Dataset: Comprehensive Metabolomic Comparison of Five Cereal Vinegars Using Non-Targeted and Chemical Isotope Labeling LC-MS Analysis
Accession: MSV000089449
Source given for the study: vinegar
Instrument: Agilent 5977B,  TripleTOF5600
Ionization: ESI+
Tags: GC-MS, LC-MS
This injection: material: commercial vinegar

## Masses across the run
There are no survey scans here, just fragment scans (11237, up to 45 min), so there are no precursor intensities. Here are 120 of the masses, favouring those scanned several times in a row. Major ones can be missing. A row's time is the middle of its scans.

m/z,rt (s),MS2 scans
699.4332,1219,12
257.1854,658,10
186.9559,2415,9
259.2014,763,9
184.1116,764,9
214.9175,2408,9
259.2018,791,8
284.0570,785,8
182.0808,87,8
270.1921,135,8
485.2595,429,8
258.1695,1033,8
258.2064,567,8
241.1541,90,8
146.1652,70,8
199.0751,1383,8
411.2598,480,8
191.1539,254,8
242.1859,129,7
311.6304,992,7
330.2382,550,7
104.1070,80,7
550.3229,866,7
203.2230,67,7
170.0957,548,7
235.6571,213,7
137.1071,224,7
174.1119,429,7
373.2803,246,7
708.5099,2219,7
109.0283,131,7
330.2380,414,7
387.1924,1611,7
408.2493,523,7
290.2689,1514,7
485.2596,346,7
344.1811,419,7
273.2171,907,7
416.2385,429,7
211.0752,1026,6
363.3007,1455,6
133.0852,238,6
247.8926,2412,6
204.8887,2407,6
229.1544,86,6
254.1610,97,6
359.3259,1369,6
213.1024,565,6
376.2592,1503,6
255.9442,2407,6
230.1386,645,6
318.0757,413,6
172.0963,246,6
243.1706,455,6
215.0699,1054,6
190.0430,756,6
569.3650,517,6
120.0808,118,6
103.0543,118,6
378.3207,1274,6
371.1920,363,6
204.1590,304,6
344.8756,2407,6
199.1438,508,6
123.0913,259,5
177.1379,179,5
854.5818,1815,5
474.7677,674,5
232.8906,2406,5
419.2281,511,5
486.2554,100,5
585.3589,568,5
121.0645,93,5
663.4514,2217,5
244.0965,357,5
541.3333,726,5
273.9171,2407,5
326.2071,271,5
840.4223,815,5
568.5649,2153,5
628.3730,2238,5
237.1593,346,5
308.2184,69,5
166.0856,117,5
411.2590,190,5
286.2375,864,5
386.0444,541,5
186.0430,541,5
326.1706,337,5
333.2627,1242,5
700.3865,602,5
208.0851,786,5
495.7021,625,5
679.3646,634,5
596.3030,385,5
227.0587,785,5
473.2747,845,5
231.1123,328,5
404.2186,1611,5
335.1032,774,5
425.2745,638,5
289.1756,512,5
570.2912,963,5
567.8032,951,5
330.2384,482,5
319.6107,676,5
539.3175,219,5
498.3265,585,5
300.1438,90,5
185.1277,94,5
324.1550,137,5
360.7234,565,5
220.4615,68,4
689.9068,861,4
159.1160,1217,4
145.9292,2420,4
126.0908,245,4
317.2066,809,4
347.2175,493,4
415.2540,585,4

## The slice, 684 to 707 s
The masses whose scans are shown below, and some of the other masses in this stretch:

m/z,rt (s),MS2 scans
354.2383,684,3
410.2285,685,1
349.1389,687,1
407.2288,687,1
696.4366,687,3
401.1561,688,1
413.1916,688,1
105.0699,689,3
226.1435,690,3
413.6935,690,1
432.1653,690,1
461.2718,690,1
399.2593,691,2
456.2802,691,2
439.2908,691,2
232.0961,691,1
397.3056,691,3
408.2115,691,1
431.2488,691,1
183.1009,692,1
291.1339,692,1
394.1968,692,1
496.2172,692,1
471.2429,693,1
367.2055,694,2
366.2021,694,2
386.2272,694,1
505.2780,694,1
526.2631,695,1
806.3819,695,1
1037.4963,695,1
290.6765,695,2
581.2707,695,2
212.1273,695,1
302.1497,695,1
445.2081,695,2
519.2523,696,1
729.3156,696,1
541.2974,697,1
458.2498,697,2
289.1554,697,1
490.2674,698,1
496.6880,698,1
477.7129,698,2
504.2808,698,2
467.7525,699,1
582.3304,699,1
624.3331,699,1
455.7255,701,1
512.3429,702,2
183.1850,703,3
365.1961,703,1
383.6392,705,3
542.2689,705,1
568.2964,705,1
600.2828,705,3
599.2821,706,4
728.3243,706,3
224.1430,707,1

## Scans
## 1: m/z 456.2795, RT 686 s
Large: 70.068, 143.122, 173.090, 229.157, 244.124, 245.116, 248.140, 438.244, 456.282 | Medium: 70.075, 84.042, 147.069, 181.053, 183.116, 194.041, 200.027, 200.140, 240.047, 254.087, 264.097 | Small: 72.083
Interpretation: Likely formula C21H37N5O6 ([M+H]+, ion C21H38N5O6+). A better scan would help confirm this. (p = 0.89).
Annotated peaks: 456.282 precursor; 254.087 C9H12N5O4+; 248.140 C13H18N3O2+; 245.116 C13H15N3O2+•; 229.157 C14H19N3+•; 200.140 C9H18N3O2+; 194.041 C4H8N3O6+

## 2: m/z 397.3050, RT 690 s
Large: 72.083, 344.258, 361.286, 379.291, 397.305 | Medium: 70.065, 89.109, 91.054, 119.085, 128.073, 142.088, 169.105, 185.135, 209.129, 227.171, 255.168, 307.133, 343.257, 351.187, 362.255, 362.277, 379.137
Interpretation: Best ion formula, uncertain: C22H41N2O4+.

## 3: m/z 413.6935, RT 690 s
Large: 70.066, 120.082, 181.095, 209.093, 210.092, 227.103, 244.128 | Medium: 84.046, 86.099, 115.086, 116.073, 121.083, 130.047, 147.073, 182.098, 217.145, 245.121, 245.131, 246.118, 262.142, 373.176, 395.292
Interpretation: Fragments with one fitting formula: 115.086 C5H11N2O+.

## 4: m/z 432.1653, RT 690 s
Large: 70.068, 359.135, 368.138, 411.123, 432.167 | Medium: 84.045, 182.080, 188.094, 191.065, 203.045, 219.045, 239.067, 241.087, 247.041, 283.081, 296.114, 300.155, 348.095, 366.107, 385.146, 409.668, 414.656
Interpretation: Fragments with one fitting formula: 84.045 C4H6NO+. Possible markers: 84.045 (glutamate or glutamine fragment).

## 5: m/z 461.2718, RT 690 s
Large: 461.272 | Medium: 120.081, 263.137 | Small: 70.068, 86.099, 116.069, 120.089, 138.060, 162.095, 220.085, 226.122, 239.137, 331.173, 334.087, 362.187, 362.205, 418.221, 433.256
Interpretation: Likely formula C22H38N4O5 ([M+Na]+, ion C22H38N4NaO5+). (p = 0.89). Class: Carboxylic acids and derivatives. This ion alone may not settle the call.
Annotated peaks: 461.272 precursor; 433.256 C21H36N3NaO5+•; 362.205 C17H29N3NaO4+; 331.173 C15H24N4NaO3+; 239.137 C10H20N2NaO3+; 226.122 C15H16NO+; 120.081 C8H10N+

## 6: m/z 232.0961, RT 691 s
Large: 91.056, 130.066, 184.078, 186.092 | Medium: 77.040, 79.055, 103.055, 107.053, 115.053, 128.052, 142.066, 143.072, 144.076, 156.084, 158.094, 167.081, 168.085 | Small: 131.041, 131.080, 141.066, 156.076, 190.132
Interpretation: Best ion formula, uncertain: C13H14NO3+. This spectrum alone may not be enough to confirm it. (p = 0.57).
Chance of each structure for C13H13NO3 [M+H]+: 2-(furan-2-ylamino)-3-phenylpropanoic acid, O=C(O)C(Cc1ccccc1)Nc1ccco1: 8%; O=C(O)C(Cc1ccccc1)N1CC=CC1=O (in silico): 7%; other: 85%
Annotated peaks: 186.092 C12H12NO+; 142.066 C10H8N+; 130.066 C9H8N+; 103.055 C8H7+; 79.055 C6H7+; 77.040 C6H5+

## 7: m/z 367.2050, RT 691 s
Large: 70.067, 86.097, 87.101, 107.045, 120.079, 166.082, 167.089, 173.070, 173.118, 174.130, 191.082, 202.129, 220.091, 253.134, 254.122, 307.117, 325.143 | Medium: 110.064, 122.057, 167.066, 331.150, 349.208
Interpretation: Composition C18H28N3O5+; not identified further. The selected precursor is its M+1 isotope peak.

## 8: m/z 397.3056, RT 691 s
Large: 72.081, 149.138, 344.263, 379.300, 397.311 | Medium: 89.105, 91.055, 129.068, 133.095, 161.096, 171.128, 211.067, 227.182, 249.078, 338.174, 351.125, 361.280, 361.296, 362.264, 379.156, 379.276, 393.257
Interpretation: Fragments with one fitting formula: 91.055 C7H7+, 72.081 C4H10N+.

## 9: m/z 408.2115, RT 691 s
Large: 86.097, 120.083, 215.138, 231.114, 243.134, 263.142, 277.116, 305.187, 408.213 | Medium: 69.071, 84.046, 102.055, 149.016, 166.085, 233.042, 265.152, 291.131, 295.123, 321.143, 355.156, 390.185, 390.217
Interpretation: Tentatively Ile-Glu-Phe, CCC(C)C(N)C(=O)NC(CCC(=O)O)C(=O)NC(Cc1ccccc1)C(=O)O or a related isomer (C20H29N3O6, [M+H]+). (p = 0.52).
Chance of each structure for C20H29N3O6 [M+H]+: Ile-Glu-Phe, CCC(C)C(N)C(=O)NC(CCC(=O)O)C(=O)NC(Cc1ccccc1)C(=O)O: 34%; Leu-Glu-Phe, CC(C)CC(N)C(=O)NC(CCC(=O)O)C(=O)NC(Cc1ccccc1)C(=O)O: 9%; Glu-Ile-Phe, CCC(C)C(NC(=O)C(N)CCC(=O)O)C(=O)NC(Cc1ccccc1)C(=O)O: 4%; other: 53%
Annotated peaks: 408.213 precursor; 321.143 C16H21N2O5+; 305.187 C17H25N2O3+; 263.142 C17H17N3+•; 243.134 C11H19N2O4+; 231.114 C13H15N2O2+; 215.138 C10H19N2O3+; 102.055 C4H8NO2+; 86.097 C5H12N+

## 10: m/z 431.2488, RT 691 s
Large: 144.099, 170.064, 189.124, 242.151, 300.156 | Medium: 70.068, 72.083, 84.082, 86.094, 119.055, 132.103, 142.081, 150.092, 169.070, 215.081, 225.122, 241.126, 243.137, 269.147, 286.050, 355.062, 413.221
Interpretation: Best ion formula, uncertain: C19H35N4O7+. (p = 0.54).
Annotated peaks: 300.156 C13H22N3O5+; 269.147 C8H21N4O6+; 243.137 C16H19O2+; 242.151 C11H20N3O3+; 225.122 C11H17N2O3+; 215.081 C12H11N2O2+; 189.124 C8H17N2O3+; 169.070 C5H13O6+; 150.092 C9H12NO+

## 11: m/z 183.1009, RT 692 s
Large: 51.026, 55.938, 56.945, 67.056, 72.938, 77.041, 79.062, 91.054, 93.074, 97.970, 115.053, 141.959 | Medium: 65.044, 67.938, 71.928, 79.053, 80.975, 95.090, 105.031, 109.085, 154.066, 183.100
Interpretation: Fragments with one fitting formula: 91.054 C7H7+. Possible markers: 91.054 (benzyl or tropylium).

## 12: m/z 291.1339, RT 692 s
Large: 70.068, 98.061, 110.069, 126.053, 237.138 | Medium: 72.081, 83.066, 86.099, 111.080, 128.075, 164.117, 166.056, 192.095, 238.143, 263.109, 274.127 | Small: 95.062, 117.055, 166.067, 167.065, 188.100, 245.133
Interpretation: Best ion formula, uncertain: C15H19N2O4+. Much of the strong signal is not assigned to this ion.

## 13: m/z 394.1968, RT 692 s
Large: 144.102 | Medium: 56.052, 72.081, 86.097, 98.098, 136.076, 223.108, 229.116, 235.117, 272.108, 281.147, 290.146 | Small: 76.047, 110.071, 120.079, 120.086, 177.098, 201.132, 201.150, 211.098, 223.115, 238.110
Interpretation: Likely formula C19H27N3O6 ([M+H]+, ion C19H28N3O6+). (p = 0.93). Class: Polypeptides.
Annotated peaks: 223.108 C11H15N2O3+; 211.098 C11H15O4+; 201.150 C11H21O3+; 144.102 C7H14NO2+; 136.076 C8H10NO+; 98.098 C6H12N+; 86.097 C5H12N+; 72.081 C4H10N+

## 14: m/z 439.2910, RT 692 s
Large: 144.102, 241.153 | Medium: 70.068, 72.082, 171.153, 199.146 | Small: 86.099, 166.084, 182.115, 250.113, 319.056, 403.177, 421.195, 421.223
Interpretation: Comes out with scan 5, and together they fit one molecule, C22H38N4O5, as [M+Na]+ there and [M+H]+ here. The ion is then C22H39N4O5+.
Chance of each structure for C22H38N4O5 [M+H]+: CCOC(=O)C1CCCN1C(=O)C1CCCN1C(=O)C(NC(=O)C(N)C(C)C)C(C)C (in silico): 15%; other: 85%
Annotated peaks: 241.153 C7H21N4O5+; 199.146 C10H19N2O2+; 144.102 C7H14NO2+

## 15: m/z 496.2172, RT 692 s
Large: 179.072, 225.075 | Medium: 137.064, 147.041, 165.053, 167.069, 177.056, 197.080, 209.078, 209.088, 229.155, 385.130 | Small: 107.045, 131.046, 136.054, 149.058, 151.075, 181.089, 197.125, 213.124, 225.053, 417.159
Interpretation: Likely formula C24H30O10 ([M+NH4]+, ion C24H34NO10+). (p = 0.89).
Annotated peaks: 385.130 C21H21O7+; 225.075 C11H13O5+; 197.080 C10H13O4+; 179.072 C10H11O3+; 177.056 C10H9O3+; 167.069 C9H11O3+; 151.075 C9H11O2+

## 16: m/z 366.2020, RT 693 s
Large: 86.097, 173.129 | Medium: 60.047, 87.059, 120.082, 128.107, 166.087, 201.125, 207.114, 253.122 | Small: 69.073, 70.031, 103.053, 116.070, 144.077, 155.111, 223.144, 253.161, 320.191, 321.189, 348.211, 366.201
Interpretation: Tentatively Ser-Leu-Phe, CC(C)CC(NC(=O)C(N)CO)C(=O)NC(Cc1ccccc1)C(=O)O or a related isomer (C18H27N3O5, [M+H]+). (p = 0.53). Class: Polypeptides.
Chance of each structure for C18H27N3O5 [M+H]+: Ser-Leu-Phe, CC(C)CC(NC(=O)C(N)CO)C(=O)NC(Cc1ccccc1)C(=O)O: 26%; Ser-Ile-Phe, CCC(C)C(NC(=O)C(N)CO)C(=O)NC(Cc1ccccc1)C(=O)O: 7%; other: 67%
Annotated peaks: 366.201 precursor; 253.122 C17H17O2+; 207.114 C11H15N2O2+; 201.125 C9H17N2O3+; 173.129 C8H17N2O2+; 166.087 C9H12NO2+; 128.107 C7H14NO+; 120.082 C8H10N+; 86.097 C5H12N+

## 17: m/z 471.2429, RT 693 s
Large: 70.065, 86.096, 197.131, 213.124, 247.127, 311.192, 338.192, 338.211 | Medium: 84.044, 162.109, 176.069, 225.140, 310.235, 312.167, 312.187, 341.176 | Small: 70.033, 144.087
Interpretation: Fragments with one fitting formula: 86.096 C5H12N+, 84.044 C4H6NO+, 70.065 C4H8N+. Possible markers: 86.096 (leucine or isoleucine immonium), 70.065 (proline immonium).

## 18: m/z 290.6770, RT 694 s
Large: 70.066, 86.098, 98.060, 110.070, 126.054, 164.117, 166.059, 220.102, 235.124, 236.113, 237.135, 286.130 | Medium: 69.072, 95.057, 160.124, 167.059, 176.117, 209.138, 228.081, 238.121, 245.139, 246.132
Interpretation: Fragments with one fitting formula: 86.098 C5H12N+, 70.066 C4H8N+. Possible markers: 86.098 (leucine or isoleucine immonium), 70.066 (proline immonium).

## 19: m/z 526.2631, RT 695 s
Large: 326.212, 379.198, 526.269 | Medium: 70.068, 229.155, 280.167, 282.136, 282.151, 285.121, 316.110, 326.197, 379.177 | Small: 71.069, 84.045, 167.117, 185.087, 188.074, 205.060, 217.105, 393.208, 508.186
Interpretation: Likely formula C25H37N5O6 ([M+Na]+, ion C25H37N5NaO6+). This ion alone may not settle the call. (p = 0.93).
Annotated peaks: 526.269 precursor; 326.212 C21H28NO2+; 282.151 C18H20NO2+; 229.155 C11H21N2O3+; 217.105 C8H18NaO5+; 167.117 C7H16N2NaO+

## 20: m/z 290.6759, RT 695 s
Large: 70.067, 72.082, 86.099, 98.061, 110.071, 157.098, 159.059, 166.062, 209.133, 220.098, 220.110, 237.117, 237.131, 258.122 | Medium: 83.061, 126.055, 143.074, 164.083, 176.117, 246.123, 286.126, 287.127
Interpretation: Fragments with one fitting formula: 83.061 C4H7N2+.

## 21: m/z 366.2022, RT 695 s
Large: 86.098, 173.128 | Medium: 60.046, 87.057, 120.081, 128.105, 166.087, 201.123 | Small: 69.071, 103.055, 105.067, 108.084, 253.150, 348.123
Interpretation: Tentatively Ser-Leu-Phe, CC(C)CC(NC(=O)C(N)CO)C(=O)NC(Cc1ccccc1)C(=O)O or a related isomer (C18H27N3O5, [M+H]+). (p = 0.53). Class: Polypeptides.
Chance of each structure for C18H27N3O5 [M+H]+: Ser-Leu-Phe, CC(C)CC(NC(=O)C(N)CO)C(=O)NC(Cc1ccccc1)C(=O)O: 26%; Ser-Ile-Phe, CCC(C)C(NC(=O)C(N)CO)C(=O)NC(Cc1ccccc1)C(=O)O: 7%; other: 67%
Annotated peaks: 201.123 C9H17N2O3+; 173.128 C8H17N2O2+; 166.087 C9H12NO2+; 120.081 C8H10N+

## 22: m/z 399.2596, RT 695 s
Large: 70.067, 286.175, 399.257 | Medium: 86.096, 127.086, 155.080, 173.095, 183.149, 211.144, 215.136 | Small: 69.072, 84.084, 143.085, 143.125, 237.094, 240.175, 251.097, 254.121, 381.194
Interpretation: Likely formula C19H34N4O5 ([M+H]+, ion C19H35N4O5+). (p = 0.85). Class: Polypeptides. A better scan would help confirm this.
Annotated peaks: 399.257 precursor; 286.175 C13H24N3O4+; 240.175 C17H22N+; 211.144 C11H19N2O2+; 183.149 C10H19N2O+; 86.096 C5H12N+

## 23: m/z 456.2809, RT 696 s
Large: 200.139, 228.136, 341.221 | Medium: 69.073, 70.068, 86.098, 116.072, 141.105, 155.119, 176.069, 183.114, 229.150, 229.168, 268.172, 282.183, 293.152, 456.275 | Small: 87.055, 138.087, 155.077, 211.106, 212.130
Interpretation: Likely formula C21H37N5O6 ([M+H]+, ion C21H38N5O6+). (p = 0.97).
Annotated peaks: 268.172 C18H22NO+; 200.139 C9H18N3O2+; 183.114 C9H15N2O2+; 155.119 C8H15N2O+; 138.087 C3H12N3O3+; 116.072 C5H10NO2+

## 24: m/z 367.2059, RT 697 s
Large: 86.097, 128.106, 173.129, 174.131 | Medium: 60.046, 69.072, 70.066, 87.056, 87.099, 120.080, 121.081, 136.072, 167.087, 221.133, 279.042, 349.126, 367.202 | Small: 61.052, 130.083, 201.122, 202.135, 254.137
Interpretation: Tentatively Ser-Leu-Phe, CC(C)CC(NC(=O)C(N)CO)C(=O)NC(Cc1ccccc1)C(=O)O or a related isomer (C18H27N3O5, [M+H]+). The selected precursor is its M+1 isotope peak. (p = 0.50)

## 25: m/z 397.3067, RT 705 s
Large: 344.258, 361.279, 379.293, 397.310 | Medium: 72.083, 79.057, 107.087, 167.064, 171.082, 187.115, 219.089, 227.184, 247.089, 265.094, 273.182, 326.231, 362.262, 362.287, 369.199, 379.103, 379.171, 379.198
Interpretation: No confident match or formula.

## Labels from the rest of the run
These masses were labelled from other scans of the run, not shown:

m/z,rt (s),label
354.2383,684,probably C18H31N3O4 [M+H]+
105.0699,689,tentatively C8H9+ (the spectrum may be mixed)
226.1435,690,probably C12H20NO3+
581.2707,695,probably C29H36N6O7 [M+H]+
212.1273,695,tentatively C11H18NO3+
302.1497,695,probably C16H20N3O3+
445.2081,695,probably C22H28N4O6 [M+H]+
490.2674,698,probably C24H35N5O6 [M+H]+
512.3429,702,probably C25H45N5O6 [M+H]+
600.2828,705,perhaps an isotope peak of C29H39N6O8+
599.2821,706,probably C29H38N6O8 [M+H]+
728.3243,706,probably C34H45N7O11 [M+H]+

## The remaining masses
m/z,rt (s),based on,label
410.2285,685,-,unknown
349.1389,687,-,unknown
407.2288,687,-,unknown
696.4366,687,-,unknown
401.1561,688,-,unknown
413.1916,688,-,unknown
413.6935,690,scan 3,unknown
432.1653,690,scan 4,unknown
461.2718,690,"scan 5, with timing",probably [M+Na]+ of the molecule that gives 439.2908 (C22H38N4O5)
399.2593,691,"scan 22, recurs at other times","probably C19H34N4O5 [M+H]+ (perhaps background, or a peak's tail)"
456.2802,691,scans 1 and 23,probably C21H37N5O6 [M+H]+
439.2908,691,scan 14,probably C22H38N4O5 [M+H]+
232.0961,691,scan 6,tentatively C13H14NO3+
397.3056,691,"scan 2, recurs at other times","tentatively C22H41N2O4+ (perhaps background, or a peak's tail)"
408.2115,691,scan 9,"tentatively Ile-Glu-Phe or an isomer, C20H29N3O6 [M+H]+"
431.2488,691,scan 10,tentatively C19H35N4O7+
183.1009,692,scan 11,unknown
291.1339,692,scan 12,tentatively C15H19N2O4+ (the spectrum may be mixed)
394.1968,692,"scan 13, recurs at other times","probably C19H27N3O6 [M+H]+ (perhaps background, or a peak's tail)"
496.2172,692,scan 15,probably C24H30O10 [M+NH4]+
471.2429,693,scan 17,unknown
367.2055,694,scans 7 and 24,perhaps an isotope peak of C18H28N3O5+
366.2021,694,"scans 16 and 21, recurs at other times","tentatively Ser-Leu-Phe or an isomer, C18H27N3O5 [M+H]+ (perhaps background, or a peak's tail)"
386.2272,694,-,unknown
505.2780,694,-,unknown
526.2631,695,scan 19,probably C25H37N5O6 [M+Na]+
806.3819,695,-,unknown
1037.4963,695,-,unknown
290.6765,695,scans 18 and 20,unknown
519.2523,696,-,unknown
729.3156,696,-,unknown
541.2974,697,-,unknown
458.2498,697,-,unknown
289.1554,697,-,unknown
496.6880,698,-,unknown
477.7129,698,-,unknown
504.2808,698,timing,probably [M+H]+ of the molecule that gives 526.2631 (C25H37N5O6)
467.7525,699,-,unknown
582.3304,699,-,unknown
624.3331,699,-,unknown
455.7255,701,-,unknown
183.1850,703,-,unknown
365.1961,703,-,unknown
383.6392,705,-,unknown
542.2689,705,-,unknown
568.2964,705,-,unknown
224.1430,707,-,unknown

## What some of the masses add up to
- At 691 s, 2 masses probably come from one molecule, C22H38N4O5: 439.2908 [M+H]+ and 461.2718 [M+Na]+.
- At 695 s, 2 masses probably come from one molecule, C25H37N5O6: 526.2631 [M+Na]+ and 504.2808 [M+H]+.